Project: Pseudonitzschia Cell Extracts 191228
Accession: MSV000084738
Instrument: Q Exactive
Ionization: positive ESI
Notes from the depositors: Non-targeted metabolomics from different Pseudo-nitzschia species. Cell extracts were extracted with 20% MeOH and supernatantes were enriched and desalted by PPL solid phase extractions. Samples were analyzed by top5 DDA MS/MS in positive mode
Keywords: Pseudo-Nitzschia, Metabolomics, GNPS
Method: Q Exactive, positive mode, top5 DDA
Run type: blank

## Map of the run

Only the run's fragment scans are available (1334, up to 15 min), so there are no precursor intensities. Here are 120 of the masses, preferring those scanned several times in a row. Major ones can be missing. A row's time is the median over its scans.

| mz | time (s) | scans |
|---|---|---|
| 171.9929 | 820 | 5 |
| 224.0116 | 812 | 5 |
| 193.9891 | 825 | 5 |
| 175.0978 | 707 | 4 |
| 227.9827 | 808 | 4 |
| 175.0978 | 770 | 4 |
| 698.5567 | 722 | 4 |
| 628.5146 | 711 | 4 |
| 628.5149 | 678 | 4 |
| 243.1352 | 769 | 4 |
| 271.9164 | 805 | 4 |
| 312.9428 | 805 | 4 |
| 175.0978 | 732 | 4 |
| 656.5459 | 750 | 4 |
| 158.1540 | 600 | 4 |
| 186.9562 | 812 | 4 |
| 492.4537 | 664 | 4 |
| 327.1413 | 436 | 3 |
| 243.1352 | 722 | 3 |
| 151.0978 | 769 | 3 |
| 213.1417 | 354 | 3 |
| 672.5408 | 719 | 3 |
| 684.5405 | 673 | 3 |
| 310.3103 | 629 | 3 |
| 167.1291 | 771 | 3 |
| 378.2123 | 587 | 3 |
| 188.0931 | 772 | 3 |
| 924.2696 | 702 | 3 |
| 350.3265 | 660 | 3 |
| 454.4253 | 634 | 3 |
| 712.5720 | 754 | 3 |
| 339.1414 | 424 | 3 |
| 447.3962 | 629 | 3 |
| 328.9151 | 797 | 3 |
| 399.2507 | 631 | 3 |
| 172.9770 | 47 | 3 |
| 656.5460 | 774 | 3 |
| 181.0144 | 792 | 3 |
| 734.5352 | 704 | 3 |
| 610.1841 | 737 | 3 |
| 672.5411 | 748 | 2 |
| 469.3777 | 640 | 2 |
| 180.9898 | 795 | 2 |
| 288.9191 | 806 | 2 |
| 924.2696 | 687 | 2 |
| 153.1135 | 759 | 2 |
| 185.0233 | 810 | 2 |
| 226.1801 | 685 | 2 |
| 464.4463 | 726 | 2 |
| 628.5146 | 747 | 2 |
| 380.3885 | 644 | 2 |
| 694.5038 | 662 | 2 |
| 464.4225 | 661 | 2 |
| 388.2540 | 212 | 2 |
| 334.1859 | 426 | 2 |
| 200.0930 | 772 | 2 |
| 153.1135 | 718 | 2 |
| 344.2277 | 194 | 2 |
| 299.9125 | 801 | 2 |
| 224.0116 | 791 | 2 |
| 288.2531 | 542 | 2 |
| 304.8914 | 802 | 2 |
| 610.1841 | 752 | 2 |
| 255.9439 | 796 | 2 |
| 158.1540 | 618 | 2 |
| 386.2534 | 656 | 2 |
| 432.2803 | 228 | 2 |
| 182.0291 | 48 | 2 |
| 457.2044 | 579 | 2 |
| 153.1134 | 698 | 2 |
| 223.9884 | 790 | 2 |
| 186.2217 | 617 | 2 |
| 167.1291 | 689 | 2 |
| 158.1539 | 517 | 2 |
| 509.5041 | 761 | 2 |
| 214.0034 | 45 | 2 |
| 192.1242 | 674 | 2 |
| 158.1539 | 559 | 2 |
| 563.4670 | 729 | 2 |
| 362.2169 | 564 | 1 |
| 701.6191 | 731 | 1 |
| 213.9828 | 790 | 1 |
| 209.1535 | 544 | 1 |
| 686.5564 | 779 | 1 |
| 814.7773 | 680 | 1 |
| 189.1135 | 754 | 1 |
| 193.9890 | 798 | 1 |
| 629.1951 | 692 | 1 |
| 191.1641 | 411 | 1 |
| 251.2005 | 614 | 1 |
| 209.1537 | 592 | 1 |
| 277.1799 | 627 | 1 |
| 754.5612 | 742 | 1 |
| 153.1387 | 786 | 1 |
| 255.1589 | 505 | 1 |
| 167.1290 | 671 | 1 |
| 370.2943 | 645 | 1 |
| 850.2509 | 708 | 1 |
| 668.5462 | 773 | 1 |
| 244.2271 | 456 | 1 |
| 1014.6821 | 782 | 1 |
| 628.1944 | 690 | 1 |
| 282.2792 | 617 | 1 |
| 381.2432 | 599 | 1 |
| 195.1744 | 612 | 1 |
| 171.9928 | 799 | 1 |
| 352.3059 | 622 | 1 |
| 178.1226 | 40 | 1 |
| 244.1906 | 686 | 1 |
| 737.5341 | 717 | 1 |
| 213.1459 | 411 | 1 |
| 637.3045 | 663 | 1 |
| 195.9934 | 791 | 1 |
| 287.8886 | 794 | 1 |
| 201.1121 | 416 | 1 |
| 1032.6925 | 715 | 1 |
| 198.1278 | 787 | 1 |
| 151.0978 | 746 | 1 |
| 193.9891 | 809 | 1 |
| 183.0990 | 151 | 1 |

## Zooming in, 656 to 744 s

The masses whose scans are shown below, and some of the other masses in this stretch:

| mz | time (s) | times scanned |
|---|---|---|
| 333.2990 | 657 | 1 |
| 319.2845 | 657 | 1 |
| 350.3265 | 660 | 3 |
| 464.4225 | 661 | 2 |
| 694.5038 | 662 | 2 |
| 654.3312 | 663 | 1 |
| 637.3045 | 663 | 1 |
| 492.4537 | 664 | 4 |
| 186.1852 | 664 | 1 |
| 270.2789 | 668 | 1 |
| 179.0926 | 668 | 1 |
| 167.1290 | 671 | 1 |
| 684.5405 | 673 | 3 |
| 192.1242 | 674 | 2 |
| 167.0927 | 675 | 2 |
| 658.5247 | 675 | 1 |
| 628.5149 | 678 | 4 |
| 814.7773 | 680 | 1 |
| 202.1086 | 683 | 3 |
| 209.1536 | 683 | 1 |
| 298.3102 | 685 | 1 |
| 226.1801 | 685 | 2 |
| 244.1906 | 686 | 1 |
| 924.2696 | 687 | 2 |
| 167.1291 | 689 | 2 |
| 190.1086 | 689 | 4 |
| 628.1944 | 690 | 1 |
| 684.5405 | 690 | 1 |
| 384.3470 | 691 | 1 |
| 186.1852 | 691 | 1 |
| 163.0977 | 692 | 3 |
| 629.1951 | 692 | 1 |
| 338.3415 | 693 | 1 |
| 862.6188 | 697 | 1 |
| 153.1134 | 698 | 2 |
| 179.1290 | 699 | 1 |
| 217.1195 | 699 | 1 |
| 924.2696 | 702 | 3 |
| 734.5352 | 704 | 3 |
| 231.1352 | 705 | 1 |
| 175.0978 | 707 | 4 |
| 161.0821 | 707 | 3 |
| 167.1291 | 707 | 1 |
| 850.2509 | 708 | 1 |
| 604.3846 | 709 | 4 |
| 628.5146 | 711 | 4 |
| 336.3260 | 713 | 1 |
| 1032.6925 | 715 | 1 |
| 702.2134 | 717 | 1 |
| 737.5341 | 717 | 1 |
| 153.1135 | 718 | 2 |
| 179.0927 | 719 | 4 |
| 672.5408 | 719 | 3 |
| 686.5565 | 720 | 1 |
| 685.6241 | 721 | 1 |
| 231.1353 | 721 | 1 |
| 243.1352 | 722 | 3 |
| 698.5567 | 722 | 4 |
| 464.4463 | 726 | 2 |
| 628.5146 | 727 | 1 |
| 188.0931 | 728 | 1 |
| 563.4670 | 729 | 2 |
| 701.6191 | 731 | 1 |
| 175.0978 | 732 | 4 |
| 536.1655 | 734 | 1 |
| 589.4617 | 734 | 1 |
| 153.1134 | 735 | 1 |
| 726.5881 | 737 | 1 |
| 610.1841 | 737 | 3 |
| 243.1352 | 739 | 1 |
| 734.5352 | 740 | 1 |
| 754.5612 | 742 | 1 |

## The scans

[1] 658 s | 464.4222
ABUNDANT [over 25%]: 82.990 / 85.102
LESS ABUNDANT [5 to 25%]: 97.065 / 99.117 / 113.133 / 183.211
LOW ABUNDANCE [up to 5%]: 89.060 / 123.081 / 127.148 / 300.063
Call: Low-mass fragments fit 113.133 C8H17+, 99.117 C7H15+, 97.065 C6H9O+, 85.102 C6H13+. Formula: undetermined. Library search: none.

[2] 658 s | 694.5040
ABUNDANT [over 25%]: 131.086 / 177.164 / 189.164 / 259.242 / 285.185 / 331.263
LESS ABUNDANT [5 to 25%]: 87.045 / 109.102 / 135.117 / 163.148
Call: C43H68NO6+; most likely C43H64O6 as [M+NH4]+. No structure assigned.
Assigned peaks: 87.045 C4H7O2+; 109.102 C8H13+; 131.086 C10H11+; 135.117 C10H15+; 163.148 C12H19+; 177.164 C13H21+; 189.164 C14H21+; 259.242 C19H31+; 285.185 C19H25O2+

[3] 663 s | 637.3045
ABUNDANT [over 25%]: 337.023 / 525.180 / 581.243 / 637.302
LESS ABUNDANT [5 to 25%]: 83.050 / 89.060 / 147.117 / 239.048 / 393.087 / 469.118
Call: Tentatively CC(C)(C)c1ccc(OP2(=O)OCC3(CO2)COP(=O)(Oc2ccc(C(C)(C)C)cc2C(C)(C)C)OC3)c(C(C)(C)C)c1 (C33H50O8P2, [M+H]+).
Ranked candidates for C33H50O8P2 [M+H]+: CC(C)(C)c1ccc(OP2(=O)OCC3(CO2)COP(=O)(Oc2ccc(C(C)(C)C)cc2C(C)(C)C)OC3)c(C(C)(C)C)c1: 0.62; not listed: 0.38
Assigned peaks: 83.050 C5H7O+; 147.117 C11H15+; 239.048 C11H12O4P+; 393.087 C15H23O8P2+; 469.118 C21H27O8P2+; 581.243 C29H43O8P2+; 637.302 precursor

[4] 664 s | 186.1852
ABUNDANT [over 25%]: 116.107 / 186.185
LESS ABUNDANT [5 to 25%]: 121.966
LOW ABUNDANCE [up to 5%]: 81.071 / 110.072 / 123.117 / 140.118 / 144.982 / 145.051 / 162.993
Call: Ion formula probably C11H24NO+. This spectrum alone may not be enough to confirm it.
Ranked candidates for C11H23NO [M+H]+: 4-methyl-N-(2-methylbutyl)pentanamide, CCC(C)CNC(=O)CCC(C)C: 0.13; CCC(C)CNC(=O)C(C)C(C)C (in silico): 0.05; not listed: 0.82
Assigned peaks: 81.071 C6H9+; 116.107 C6H14NO+; 186.185 precursor

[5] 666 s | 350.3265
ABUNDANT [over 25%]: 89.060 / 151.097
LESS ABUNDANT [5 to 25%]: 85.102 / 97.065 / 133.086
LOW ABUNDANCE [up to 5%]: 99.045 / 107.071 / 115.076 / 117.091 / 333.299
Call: [M+NH4]+ of C19H40O4; a weak lead is 2-[2-(2-tridecoxyethoxy)ethoxy]ethanol, CCCCCCCCCCCCCOCCOCCOCCO or something close to it. Likely class: Organooxygen compounds.
Assigned peaks: 85.102 C6H13+; 97.065 C6H9O+; 107.071 C4H11O3+; 151.097 C6H15O4+

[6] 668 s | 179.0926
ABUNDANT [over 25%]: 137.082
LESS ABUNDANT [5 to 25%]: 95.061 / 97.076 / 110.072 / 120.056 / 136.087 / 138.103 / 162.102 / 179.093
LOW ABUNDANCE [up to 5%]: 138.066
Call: The ion is C8H11N4O+.
Assigned peaks: 95.061 C5H7N2+; 97.076 C5H9N2+; 110.072 C5H8N3+; 120.056 C6H6N3+; 136.087 C7H10N3+; 137.082 C6H9N4+; 138.066 C6H8N3O+; 179.093 precursor

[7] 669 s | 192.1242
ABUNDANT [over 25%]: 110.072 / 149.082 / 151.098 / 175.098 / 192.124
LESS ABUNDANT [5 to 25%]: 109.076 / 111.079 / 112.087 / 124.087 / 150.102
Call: The ion is C9H14N5+.
Assigned peaks: 109.076 C6H9N2+; 110.072 C5H8N3+; 112.087 C5H10N3+; 124.087 C6H10N3+; 149.082 C7H9N4+; 150.102 C8H12N3+; 151.098 C7H11N4+; 175.098 C9H11N4+; 192.124 precursor

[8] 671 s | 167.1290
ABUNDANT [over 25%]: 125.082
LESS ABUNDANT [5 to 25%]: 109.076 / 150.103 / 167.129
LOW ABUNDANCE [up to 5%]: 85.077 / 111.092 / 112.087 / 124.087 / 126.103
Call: C8H15N4+; most likely C8H14N4 as [M+H]+. No structure assigned.
Assigned peaks: 109.076 C6H9N2+; 124.087 C6H10N3+; 125.082 C5H9N4+; 126.103 C6H12N3+; 150.103 C8H12N3+; 167.129 precursor

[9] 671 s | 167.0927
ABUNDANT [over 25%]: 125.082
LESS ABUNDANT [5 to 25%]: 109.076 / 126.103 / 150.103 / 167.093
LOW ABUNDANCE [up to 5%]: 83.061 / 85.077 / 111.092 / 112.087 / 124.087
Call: C7H11N4O+; most likely C7H10N4O as [M+H]+. No structure assigned.
Ranked candidates for C7H10N4O [M+H]+: CC(=O)Nc1nc(C)nc(C)n1 (in silico): 0.06; CC(=O)Nc1nnc(C)c(C)n1 (in silico): 0.05; N-[6-(methylamino)pyrimidin-4-yl]acetamide, CNc1cc(NC(C)=O)ncn1: 0.04; not listed: 0.85
Assigned peaks: 109.076 C6H9N2+; 124.087 C6H10N3+; 125.082 C5H9N4+; 167.093 precursor

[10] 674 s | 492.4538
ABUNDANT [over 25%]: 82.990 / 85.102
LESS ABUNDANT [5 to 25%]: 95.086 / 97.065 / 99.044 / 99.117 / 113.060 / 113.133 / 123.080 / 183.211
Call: Low-mass fragments fit 123.080 C8H11O+, 113.133 C8H17+, 113.060 C6H9O2+, 99.117 C7H15+, 99.044 C5H7O2+, 97.065 C6H9O+, 95.086 C7H11+, 85.102 C6H13+. Formula: undetermined. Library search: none.

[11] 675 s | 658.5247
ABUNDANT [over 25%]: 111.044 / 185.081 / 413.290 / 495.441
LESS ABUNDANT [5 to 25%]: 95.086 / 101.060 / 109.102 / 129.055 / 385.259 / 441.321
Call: The ion is C37H72NO8+.
Assigned peaks: 95.086 C7H11+; 101.060 C5H9O2+; 109.102 C8H13+; 111.044 C6H7O2+; 129.055 C6H9O3+; 185.081 C9H13O4+; 385.259 C21H37O6+

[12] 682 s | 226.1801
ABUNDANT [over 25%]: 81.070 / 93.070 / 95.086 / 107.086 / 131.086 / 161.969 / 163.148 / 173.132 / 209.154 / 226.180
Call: The ion is C13H24NO2+.
Assigned peaks: 81.070 C6H9+; 93.070 C7H9+; 95.086 C7H11+; 107.086 C8H11+; 131.086 C10H11+; 163.148 C12H19+; 173.132 C13H17+; 209.154 C13H21O2+; 226.180 precursor

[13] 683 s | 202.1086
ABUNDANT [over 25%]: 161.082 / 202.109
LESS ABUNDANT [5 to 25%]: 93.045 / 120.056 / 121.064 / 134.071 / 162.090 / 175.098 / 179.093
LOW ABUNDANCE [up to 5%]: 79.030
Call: The ion is C10H12N5+.
Assigned peaks: 79.030 C4H3N2+; 93.045 C5H5N2+; 120.056 C6H6N3+; 134.071 C7H8N3+; 161.082 C8H9N4+; 162.090 C8H10N4+•; 175.098 C9H11N4+; 202.109 precursor

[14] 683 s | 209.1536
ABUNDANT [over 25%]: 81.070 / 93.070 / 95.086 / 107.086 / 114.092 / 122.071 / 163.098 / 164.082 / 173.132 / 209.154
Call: The ion is C13H21O2+.
Assigned peaks: 81.070 C6H9+; 93.070 C7H9+; 95.086 C7H11+; 107.086 C8H11+; 173.132 C13H17+; 209.154 precursor

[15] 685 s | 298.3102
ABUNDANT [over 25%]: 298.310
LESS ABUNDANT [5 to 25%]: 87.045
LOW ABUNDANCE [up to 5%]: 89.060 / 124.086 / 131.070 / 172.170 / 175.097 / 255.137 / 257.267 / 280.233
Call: Ion formula probably C19H40NO+.

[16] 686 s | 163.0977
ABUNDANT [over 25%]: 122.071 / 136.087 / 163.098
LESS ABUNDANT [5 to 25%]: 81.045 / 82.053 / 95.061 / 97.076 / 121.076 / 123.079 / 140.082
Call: The ion is C8H11N4+.
Assigned peaks: 81.045 C4H5N2+; 95.061 C5H7N2+; 97.076 C5H9N2+; 121.076 C7H9N2+; 122.071 C6H8N3+; 123.079 C6H9N3+•; 136.087 C7H10N3+; 163.098 precursor

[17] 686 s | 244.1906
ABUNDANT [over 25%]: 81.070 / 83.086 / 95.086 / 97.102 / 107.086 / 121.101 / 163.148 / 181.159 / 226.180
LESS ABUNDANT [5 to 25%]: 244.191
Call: The ion is C13H26NO3+.
Assigned peaks: 81.070 C6H9+; 83.086 C6H11+; 95.086 C7H11+; 97.102 C7H13+; 107.086 C8H11+; 121.101 C9H13+; 163.148 C12H19+; 181.159 C12H21O+; 226.180 C13H24NO2+; 244.191 precursor

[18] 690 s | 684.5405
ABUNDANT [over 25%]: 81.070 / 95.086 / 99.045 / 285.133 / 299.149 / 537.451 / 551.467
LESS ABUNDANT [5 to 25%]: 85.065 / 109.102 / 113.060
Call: C39H74NO8+; most likely C39H70O8 as [M+NH4]+. No structure assigned. Likely class: Glycerolipids.
Assigned peaks: 81.070 C6H9+; 85.065 C5H9O+; 95.086 C7H11+; 99.045 C5H7O2+; 109.102 C8H13+; 113.060 C6H9O2+; 285.133 C14H21O6+

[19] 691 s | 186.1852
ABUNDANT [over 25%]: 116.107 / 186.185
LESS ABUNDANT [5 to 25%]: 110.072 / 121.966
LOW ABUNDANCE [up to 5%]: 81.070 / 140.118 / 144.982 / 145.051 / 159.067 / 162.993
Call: Ion formula probably C11H24NO+. This spectrum alone may not be enough to confirm it.
Ranked candidates for C11H23NO [M+H]+: 4-methyl-N-(2-methylbutyl)pentanamide, CCC(C)CNC(=O)CCC(C)C: 0.13; CCC(C)CNC(=O)C(C)C(C)C (in silico): 0.05; not listed: 0.82
Assigned peaks: 81.070 C6H9+; 116.107 C6H14NO+; 186.185 precursor

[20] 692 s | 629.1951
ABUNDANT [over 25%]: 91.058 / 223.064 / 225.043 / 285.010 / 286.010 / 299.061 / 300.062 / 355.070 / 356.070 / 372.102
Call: Formula: undetermined. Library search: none.

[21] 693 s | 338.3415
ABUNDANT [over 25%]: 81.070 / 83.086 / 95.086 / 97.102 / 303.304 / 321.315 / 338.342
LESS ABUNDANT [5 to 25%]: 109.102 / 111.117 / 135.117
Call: The ion is C22H44NO+. Likely class: Fatty Acyls.
Assigned peaks: 81.070 C6H9+; 83.086 C6H11+; 95.086 C7H11+; 97.102 C7H13+; 109.102 C8H13+; 111.117 C8H15+; 135.117 C10H15+; 338.342 precursor

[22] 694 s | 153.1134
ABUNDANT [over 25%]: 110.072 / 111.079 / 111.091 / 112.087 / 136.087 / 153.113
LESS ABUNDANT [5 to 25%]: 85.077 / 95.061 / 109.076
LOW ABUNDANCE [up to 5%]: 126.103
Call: The ion is C7H13N4+.
Assigned peaks: 85.077 C4H9N2+; 95.061 C5H7N2+; 109.076 C6H9N2+; 110.072 C5H8N3+; 111.091 C6H11N2+; 112.087 C5H10N3+; 126.103 C6H12N3+; 136.087 C7H10N3+; 153.113 precursor

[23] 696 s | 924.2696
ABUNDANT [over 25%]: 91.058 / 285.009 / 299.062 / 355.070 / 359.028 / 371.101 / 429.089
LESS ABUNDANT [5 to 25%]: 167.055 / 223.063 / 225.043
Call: Reads as siloxane background ion.

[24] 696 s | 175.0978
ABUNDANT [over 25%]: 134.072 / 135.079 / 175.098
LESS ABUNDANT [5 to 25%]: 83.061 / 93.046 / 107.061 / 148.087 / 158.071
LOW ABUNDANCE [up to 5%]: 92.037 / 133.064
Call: The ion is C9H11N4+.
Assigned peaks: 83.061 C4H7N2+; 93.046 C5H5N2+; 107.061 C6H7N2+; 134.072 C7H8N3+; 135.079 C7H9N3+•; 148.087 C8H10N3+; 158.071 C9H8N3+; 175.098 precursor

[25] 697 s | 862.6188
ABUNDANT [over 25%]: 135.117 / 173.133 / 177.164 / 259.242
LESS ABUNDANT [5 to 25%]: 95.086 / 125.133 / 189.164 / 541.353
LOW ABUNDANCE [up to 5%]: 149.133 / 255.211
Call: Low-mass fragments fit 173.133 C13H17+, 135.117 C10H15+, 125.133 C9H17+, 95.086 C7H11+. Formula: undetermined. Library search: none.

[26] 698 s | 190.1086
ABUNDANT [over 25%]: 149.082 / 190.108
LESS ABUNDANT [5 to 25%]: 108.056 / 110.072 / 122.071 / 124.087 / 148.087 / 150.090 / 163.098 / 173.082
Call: The ion is C9H12N5+.
Assigned peaks: 108.056 C5H6N3+; 110.072 C5H8N3+; 122.071 C6H8N3+; 124.087 C6H10N3+; 148.087 C8H10N3+; 149.082 C7H9N4+; 150.090 C7H10N4+•; 163.098 C8H11N4+; 173.082 C9H9N4+; 190.108 precursor

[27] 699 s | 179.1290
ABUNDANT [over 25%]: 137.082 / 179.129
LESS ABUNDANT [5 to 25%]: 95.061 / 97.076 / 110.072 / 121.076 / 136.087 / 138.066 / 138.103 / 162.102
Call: The ion is C9H15N4+.
Assigned peaks: 95.061 C5H7N2+; 97.076 C5H9N2+; 110.072 C5H8N3+; 121.076 C7H9N2+; 136.087 C7H10N3+; 137.082 C6H9N4+; 138.103 C7H12N3+; 162.102 C9H12N3+; 179.129 precursor

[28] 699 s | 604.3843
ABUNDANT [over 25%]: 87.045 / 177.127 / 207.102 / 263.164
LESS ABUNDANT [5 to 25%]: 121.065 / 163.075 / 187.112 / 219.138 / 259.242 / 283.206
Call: [M+NH4]+ of C34H50O8, probably Cc1cc(CCC(=O)OCCOCCOCCOC(=O)CCc2cc(C)c(O)c(C(C)(C)C)c2)cc(C(C)(C)C)c1O.
Ranked candidates for C34H50O8 [M+NH4]+: Cc1cc(CCC(=O)OCCOCCOCCOC(=O)CCc2cc(C)c(O)c(C(C)(C)C)c2)cc(C(C)(C)C)c1O: 0.83; not listed: 0.17
Assigned peaks: 87.045 C4H7O2+; 121.065 C8H9O+; 163.075 C10H11O2+; 177.127 C12H17O+; 187.112 C13H15O+; 207.102 C12H15O3+; 219.138 C14H19O2+; 259.242 C19H31+; 263.164 C16H23O3+

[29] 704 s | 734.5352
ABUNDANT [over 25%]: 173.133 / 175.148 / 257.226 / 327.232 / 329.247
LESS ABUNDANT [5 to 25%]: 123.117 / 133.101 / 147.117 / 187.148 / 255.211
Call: C46H72NO6+; most likely C46H68O6 as [M+NH4]+. No structure assigned.
Assigned peaks: 123.117 C9H15+; 133.101 C10H13+; 147.117 C11H15+; 173.133 C13H17+; 175.148 C13H19+; 187.148 C14H19+; 257.226 C19H29+

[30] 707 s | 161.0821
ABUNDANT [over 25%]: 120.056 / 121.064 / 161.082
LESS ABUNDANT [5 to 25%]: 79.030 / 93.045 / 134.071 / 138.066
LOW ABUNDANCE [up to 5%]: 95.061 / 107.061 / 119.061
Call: The ion is C8H9N4+.
Assigned peaks: 79.030 C4H3N2+; 93.045 C5H5N2+; 120.056 C6H6N3+; 121.064 C6H7N3+•; 134.071 C7H8N3+; 161.082 precursor

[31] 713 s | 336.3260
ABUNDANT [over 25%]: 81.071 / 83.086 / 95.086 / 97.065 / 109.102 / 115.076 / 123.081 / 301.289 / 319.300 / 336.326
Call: C22H42NO+; most likely C22H41NO as [M+H]+. No structure assigned.
Assigned peaks: 81.071 C6H9+; 83.086 C6H11+; 95.086 C7H11+; 97.065 C6H9O+; 109.102 C8H13+; 123.081 C8H11O+; 319.300 C22H39O+; 336.326 precursor

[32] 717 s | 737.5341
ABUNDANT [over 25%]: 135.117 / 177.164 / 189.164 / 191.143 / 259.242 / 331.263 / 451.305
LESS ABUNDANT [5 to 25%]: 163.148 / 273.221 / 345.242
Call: Low-mass fragments fit 163.148 C12H19+, 135.117 C10H15+. Formula: undetermined. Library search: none.

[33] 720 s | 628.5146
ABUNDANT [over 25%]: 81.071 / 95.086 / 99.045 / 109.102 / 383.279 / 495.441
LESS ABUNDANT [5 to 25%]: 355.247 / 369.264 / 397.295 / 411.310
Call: Ion formula probably C36H70NO7+.
Assigned peaks: 81.071 C6H9+; 95.086 C7H11+; 99.045 C5H7O2+; 109.102 C8H13+; 369.264 C21H37O5+; 383.279 C22H39O5+; 495.441 C31H59O4+

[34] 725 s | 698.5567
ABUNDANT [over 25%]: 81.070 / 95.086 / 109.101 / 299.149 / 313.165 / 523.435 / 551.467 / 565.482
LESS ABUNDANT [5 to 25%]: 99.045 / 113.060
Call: Ion formula probably C40H76NO8+.
Assigned peaks: 81.070 C6H9+; 95.086 C7H11+; 99.045 C5H7O2+; 109.101 C8H13+; 113.060 C6H9O2+; 299.149 C15H23O6+

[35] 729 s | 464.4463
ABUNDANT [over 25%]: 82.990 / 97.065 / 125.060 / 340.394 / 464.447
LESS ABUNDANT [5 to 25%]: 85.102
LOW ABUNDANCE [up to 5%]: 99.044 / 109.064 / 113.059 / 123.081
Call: Low-mass fragments fit 125.060 C7H9O2+, 97.065 C6H9O+, 85.102 C6H13+. Formula: undetermined. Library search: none.

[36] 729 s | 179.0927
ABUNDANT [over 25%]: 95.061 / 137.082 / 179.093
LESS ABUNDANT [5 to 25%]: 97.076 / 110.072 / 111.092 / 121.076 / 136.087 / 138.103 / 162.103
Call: C8H11N4O+; most likely C8H10N4O as [M+H]+. No structure assigned.
Assigned peaks: 95.061 C5H7N2+; 97.076 C5H9N2+; 110.072 C5H8N3+; 111.092 C6H11N2+; 121.076 C7H9N2+; 136.087 C7H10N3+; 137.082 C6H9N4+; 179.093 precursor

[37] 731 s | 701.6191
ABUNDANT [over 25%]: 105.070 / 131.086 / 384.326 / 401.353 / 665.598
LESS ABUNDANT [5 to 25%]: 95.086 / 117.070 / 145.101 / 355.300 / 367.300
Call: Ion formula probably C44H81N2O4+.
Assigned peaks: 95.086 C7H11+; 105.070 C8H9+; 117.070 C9H9+; 131.086 C10H11+; 145.101 C11H13+; 355.300 C25H39O+; 367.300 C26H39O+; 401.353 C26H45N2O+; 665.598 C44H77N2O2+

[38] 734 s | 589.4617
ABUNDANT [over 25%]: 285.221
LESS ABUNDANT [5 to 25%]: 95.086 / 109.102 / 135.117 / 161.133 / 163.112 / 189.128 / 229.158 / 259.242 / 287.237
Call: Ion formula probably C40H61O3+.

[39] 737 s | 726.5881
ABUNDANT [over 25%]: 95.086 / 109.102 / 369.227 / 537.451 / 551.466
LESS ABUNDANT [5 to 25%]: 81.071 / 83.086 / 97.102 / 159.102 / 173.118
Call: C42H80NO8+; most likely C42H76O8 as [M+NH4]+. No structure assigned.
Assigned peaks: 81.071 C6H9+; 83.086 C6H11+; 95.086 C7H11+; 97.102 C7H13+; 109.102 C8H13+; 159.102 C8H15O3+; 173.118 C9H17O3+; 369.227 C20H33O6+

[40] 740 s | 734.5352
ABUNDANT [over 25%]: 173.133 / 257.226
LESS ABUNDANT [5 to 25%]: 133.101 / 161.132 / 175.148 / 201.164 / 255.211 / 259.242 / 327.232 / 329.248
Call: C46H72NO6+; most likely C46H68O6 as [M+NH4]+. No structure assigned.
Assigned peaks: 133.101 C10H13+; 161.132 C12H17+; 173.133 C13H17+; 175.148 C13H19+; 201.164 C15H21+; 255.211 C19H27+; 257.226 C19H29+; 259.242 C19H31+; 329.248 C22H33O2+

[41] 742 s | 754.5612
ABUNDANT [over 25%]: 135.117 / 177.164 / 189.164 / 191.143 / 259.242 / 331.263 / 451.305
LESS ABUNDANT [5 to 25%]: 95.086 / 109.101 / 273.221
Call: Ion formula probably C46H76NO7+.
Assigned peaks: 95.086 C7H11+; 109.101 C8H13+; 135.117 C10H15+; 177.164 C13H21+; 189.164 C14H21+; 191.143 C13H19O+; 259.242 C19H31+; 273.221 C19H29O+

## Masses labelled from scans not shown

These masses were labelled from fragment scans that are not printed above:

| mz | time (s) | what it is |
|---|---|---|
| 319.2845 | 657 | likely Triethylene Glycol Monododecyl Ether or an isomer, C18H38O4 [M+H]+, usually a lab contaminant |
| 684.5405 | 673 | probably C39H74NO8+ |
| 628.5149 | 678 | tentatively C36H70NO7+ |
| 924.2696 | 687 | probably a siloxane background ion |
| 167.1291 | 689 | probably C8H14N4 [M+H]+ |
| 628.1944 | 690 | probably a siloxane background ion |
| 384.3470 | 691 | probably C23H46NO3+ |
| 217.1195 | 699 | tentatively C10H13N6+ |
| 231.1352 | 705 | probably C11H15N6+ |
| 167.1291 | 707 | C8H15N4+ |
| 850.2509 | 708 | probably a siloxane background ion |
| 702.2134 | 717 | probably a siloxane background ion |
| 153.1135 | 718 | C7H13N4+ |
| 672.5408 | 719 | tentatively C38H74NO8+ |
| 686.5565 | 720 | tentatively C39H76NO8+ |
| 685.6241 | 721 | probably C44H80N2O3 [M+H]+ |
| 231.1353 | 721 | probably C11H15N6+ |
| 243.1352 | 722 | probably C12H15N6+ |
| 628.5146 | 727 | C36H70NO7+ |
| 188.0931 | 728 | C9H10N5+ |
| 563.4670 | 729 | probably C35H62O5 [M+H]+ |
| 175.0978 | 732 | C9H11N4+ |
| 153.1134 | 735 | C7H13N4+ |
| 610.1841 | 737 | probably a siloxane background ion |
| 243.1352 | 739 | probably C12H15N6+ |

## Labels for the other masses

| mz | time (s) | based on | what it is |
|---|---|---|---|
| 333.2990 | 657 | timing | probably [M+H]+ of the molecule that gives 350.3265 (tentatively 2-[2-(2-tridecoxyethoxy)ethoxy]ethanol or an isomer), usually a lab contaminant |
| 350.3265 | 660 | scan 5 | tentatively 2-[2-(2-tridecoxyethoxy)ethoxy]ethanol or an isomer, C19H40O4 [M+NH4]+, usually a lab contaminant |
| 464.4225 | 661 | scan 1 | unlabelled |
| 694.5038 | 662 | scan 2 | probably C43H64O6 [M+NH4]+ |
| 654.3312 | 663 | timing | probably [M+NH4]+ of the molecule that gives 637.3045 (C33H50O8P2), usually a lab contaminant |
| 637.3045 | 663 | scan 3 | tentatively CC(C)(C)c1ccc(OP2(=O)OCC3(CO2)COP(=O)(Oc2ccc(C(C)(C)C)cc2C(C)(C)C)OC3)c(C(C)(C)C)c1, C33H50O8P2 [M+H]+, usually a lab contaminant |
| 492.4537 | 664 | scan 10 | unlabelled |
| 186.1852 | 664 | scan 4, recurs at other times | tentatively C11H24NO+ (perhaps background, or a peak's tail) |
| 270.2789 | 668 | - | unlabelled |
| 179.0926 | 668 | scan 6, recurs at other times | C8H11N4O+ (perhaps background, or a peak's tail) |
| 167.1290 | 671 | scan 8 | probably C8H14N4 [M+H]+ |
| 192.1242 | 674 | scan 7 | C9H14N5+ |
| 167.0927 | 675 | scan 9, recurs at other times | probably C7H10N4O [M+H]+ (perhaps background, or a peak's tail) |
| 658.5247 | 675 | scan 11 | C37H72NO8+ |
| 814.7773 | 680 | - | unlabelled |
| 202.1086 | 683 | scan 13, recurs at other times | C10H12N5+ (perhaps background, or a peak's tail) |
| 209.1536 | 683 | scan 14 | C13H21O2+ |
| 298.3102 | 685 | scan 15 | tentatively C19H40NO+ |
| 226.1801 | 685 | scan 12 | C13H24NO2+ |
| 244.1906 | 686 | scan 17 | C13H26NO3+ |
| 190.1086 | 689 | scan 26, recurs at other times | C9H12N5+ (perhaps background, or a peak's tail) |
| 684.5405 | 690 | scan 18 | probably C39H70O8 [M+NH4]+ |
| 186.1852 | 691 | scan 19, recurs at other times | tentatively C11H24NO+ (perhaps background, or a peak's tail) |
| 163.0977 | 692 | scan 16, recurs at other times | C8H11N4+ (perhaps background, or a peak's tail) |
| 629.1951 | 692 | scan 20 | unlabelled |
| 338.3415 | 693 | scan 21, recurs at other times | C22H44NO+ (perhaps background, or a peak's tail) |
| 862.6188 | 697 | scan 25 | unlabelled |
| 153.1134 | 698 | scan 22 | C7H13N4+ |
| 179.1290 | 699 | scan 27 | C9H15N4+ |
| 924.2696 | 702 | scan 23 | probably a siloxane background ion |
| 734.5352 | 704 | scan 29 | probably C46H68O6 [M+NH4]+ |
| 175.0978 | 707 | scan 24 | C9H11N4+ |
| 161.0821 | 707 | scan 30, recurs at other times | C8H9N4+ (perhaps background, or a peak's tail) |
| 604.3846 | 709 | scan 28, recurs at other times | likely Cc1cc(CCC(=O)OCCOCCOCCOC(=O)CCc2cc(C)c(O)c(C(C)(C)C)c2)cc(C(C)(C)C)c1O, C34H50O8 [M+NH4]+, usually a lab contaminant (perhaps background, or a peak's tail) |
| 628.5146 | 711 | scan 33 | tentatively C36H70NO7+ |
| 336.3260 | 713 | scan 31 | probably C22H41NO [M+H]+ |
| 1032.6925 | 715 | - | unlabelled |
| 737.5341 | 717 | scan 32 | unlabelled |
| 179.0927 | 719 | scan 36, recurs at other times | probably C8H10N4O [M+H]+ (perhaps background, or a peak's tail) |
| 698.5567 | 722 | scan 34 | tentatively C40H76NO8+ |
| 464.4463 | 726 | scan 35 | unlabelled |
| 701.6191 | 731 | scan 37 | tentatively C44H81N2O4+ |
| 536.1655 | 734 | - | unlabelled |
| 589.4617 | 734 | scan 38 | tentatively C40H61O3+ |
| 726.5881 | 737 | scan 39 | probably C42H76O8 [M+NH4]+ |
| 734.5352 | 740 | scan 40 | probably C46H68O6 [M+NH4]+ |
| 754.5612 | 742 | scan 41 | tentatively C46H76NO7+ |

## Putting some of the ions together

- At 660 s, 2 masses probably come from one molecule, tentatively 2-[2-(2-tridecoxyethoxy)ethoxy]ethanol or an isomer (C19H40O4), usually a lab contaminant: 350.3265 [M+NH4]+ and 333.2990 [M+H]+.
- At 663 s, 2 masses probably come from one molecule, tentatively CC(C)(C)c1ccc(OP2(=O)OCC3(CO2)COP(=O)(Oc2ccc(C(C)(C)C)cc2C(C)(C)C)OC3)c(C(C)(C)C)c1 (C33H50O8P2), usually a lab contaminant: 637.3045 [M+H]+ and 654.3312 [M+NH4]+.